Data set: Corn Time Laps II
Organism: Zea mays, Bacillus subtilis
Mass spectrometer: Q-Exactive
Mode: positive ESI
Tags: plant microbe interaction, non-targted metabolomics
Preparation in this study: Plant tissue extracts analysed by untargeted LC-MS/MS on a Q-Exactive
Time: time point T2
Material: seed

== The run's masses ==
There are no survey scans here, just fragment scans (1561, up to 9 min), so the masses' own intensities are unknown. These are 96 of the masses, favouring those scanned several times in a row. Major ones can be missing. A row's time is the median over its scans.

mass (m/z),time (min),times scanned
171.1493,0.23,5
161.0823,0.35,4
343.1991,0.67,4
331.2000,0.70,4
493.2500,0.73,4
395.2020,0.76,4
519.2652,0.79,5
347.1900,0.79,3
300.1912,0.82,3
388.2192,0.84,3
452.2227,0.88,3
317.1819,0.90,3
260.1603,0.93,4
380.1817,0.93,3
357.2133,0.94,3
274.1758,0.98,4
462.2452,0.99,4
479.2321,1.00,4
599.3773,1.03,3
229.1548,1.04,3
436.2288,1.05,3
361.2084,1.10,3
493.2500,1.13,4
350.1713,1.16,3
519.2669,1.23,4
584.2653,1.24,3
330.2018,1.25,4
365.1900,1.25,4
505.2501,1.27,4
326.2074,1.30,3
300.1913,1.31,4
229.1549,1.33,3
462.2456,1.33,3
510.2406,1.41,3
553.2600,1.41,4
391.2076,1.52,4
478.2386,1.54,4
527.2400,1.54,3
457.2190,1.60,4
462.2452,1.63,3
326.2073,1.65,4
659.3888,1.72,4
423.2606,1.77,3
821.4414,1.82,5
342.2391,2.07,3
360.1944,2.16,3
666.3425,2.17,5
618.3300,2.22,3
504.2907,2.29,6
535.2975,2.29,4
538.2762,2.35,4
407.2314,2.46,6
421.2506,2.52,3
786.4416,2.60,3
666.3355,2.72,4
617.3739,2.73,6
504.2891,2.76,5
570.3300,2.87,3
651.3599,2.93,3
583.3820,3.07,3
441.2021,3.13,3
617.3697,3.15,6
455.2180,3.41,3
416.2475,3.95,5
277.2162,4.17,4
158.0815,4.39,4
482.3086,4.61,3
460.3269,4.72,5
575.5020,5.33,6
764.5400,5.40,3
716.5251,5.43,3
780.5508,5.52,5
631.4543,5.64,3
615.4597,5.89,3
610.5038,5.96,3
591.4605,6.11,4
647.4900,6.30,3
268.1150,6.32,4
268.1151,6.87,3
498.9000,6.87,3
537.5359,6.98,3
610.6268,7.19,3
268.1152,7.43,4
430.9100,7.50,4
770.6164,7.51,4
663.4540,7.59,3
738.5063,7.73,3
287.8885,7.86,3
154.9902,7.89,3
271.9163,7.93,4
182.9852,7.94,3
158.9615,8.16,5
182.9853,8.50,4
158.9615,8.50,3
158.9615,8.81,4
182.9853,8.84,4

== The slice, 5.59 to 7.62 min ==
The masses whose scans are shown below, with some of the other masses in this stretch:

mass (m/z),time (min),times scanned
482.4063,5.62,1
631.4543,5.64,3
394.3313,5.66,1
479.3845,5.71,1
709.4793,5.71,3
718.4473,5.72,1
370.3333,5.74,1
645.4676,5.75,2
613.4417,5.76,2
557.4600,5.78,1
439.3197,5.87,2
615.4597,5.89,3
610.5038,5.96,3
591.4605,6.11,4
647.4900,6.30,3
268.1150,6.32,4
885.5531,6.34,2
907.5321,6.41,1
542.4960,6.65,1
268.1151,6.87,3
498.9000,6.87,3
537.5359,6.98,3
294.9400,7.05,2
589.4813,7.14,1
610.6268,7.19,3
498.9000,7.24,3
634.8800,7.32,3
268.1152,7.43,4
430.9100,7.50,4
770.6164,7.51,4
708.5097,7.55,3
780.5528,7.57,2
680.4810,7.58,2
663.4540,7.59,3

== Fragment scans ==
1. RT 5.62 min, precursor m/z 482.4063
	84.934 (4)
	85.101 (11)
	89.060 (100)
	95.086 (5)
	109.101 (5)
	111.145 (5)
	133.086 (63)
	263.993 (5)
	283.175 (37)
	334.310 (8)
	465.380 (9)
Ion C25H56NO7+, likely [M+NH4]+ of C25H52O7; structure open. Estimated probability 0.94.

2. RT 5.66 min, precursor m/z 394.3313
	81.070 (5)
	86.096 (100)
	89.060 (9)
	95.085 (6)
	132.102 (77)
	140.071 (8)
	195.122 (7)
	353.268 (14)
C24H43NO3, [M+H]+: FA 18:2 amide of leucine or an isomer (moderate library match).

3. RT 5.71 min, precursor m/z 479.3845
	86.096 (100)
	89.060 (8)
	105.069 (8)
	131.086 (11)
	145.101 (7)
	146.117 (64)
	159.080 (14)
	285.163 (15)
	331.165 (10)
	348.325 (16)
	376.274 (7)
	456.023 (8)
Assigned ions: 348.325 C23H42NO+, 159.080 C11H11O+, 146.117 C7H16NO2+, 86.096 C5H12N+. Ion C28H51N2O4+, likely [M+H]+ of C28H50N2O4; structure open. Estimated probability 0.91.

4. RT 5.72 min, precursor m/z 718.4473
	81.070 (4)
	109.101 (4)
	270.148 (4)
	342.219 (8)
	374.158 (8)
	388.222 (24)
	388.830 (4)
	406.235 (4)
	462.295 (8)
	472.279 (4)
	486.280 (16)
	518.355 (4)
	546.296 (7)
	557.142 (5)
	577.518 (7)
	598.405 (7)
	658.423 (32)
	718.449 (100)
By mass alone: 109.101 C8H13+, 81.070 C6H9+.

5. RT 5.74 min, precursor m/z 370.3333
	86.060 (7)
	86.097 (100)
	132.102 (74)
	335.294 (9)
Ion formula C22H44NO3+; adduct and structure open. Estimated probability 1.00.

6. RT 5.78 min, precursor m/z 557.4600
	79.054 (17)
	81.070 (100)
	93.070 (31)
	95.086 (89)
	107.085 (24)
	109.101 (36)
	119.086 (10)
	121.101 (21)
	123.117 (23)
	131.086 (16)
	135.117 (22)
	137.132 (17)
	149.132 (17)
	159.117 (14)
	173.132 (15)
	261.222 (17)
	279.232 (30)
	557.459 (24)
Ion formula C36H61O4+; adduct and structure open. Estimated probability 1.00.

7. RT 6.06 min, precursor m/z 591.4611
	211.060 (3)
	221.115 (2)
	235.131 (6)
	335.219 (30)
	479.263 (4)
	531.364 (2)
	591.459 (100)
Ion formula probably C36H63O6+. A better scan would help confirm this.

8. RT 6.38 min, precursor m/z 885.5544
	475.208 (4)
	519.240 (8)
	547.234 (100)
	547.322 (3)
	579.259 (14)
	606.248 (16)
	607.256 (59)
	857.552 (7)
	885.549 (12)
Fragment formulas: 607.256 C35H35N4O6+, 579.259 C34H35N4O5+, 547.234 C33H31N4O4+. Tentatively Pheophytin-b, C=Cc1c(C)c2cc3nc(c4c5[nH]c(cc6nc(cc1[nH]2)C(C=O)=C6CC)c(C)c5C(=O)C4C(=O)OC)C(CCC(=O)OCC=C(C)CCCC(C)CCCC(C)CCCC(C)C)C3C or a related isomer (C55H72N4O6, [M+H]+). Estimated probability 0.54.

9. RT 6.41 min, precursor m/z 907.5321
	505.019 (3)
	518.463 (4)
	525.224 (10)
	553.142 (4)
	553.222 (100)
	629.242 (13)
Appears at about the same time as scan 8, and together they fit one molecule, C55H72N4O6, as [M+H]+ there and [M+Na]+ here. That would make the ion C55H72N4NaO6+.

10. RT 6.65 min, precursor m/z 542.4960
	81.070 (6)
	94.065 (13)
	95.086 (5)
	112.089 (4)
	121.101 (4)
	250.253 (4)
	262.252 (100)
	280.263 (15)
Tentatively the lipid Cer 36:4;O2 (C36H65NO3, [M+H-H2O]+). Estimated probability 0.60.

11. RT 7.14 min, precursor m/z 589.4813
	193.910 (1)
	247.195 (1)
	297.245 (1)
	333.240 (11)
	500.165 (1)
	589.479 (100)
Ion formula probably C37H65O5+. Estimated probability 0.53.

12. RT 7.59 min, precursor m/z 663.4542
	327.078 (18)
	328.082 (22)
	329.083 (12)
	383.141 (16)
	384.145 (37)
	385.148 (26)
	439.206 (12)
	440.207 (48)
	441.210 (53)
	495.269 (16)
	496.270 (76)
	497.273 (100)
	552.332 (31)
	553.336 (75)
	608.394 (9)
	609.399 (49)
Ion formula probably C42H64O4P+. Some main peaks are unassigned, so the spectrum may be mixed.

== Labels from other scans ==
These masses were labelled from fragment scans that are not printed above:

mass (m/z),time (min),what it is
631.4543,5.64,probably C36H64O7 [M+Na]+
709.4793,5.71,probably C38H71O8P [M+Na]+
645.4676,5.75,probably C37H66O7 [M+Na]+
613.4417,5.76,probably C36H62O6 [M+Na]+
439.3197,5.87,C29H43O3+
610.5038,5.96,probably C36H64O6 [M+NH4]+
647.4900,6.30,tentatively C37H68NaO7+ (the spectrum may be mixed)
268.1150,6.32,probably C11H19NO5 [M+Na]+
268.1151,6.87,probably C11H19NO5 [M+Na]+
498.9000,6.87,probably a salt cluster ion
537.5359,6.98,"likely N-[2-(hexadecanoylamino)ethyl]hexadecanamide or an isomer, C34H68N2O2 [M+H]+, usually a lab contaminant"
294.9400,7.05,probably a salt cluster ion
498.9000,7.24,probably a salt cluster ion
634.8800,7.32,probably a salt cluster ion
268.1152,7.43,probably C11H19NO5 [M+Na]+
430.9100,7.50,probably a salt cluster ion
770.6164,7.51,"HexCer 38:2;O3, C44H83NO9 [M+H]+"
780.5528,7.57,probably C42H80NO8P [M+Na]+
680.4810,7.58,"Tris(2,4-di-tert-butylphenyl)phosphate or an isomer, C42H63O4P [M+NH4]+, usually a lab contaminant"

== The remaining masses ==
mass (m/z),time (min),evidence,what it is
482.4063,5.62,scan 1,"probably C25H52O7 [M+NH4]+, in a PEG-type series, so probably a contaminant"
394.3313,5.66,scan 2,"tentatively FA 18:2 amide of leucine or an isomer, C24H43NO3 [M+H]+"
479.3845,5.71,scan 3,probably C28H50N2O4 [M+H]+
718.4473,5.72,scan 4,unassigned
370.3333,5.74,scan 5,C22H44NO3+
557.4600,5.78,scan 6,C36H61O4+
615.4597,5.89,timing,probably [M+Na]+ of the molecule that gives 610.5038 (C36H64O6)
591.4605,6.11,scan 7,tentatively C36H63O6+
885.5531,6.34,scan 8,"tentatively Pheophytin-b or an isomer, C55H72N4O6 [M+H]+"
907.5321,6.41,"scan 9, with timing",probably [M+Na]+ of the molecule that gives 885.5531 (tentatively Pheophytin-b or an isomer)
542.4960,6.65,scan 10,"tentatively Cer 36:4;O2, C36H65NO3 [M+H-H2O]+"
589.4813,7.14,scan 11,tentatively C37H65O5+
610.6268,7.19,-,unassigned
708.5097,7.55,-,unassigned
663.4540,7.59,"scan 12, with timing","probably [M+H]+ of the molecule that gives 680.4810 (Tris(2,4-di-tert-butylphenyl)phosphate or an isomer), usually a lab contaminant"

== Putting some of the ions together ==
- At 5.96 min, 2 masses probably come from one molecule, C36H64O6: 610.5038 [M+NH4]+ and 615.4597 [M+Na]+.
- At 6.34 min, 2 masses probably come from one molecule, tentatively Pheophytin-b or an isomer (C55H72N4O6): 885.5531 [M+H]+ and 907.5321 [M+Na]+.
- At 7.58 min, 2 masses probably come from one molecule, Tris(2,4-di-tert-butylphenyl)phosphate or an isomer (C42H63O4P), usually a lab contaminant: 680.4810 [M+NH4]+ and 663.4540 [M+H]+.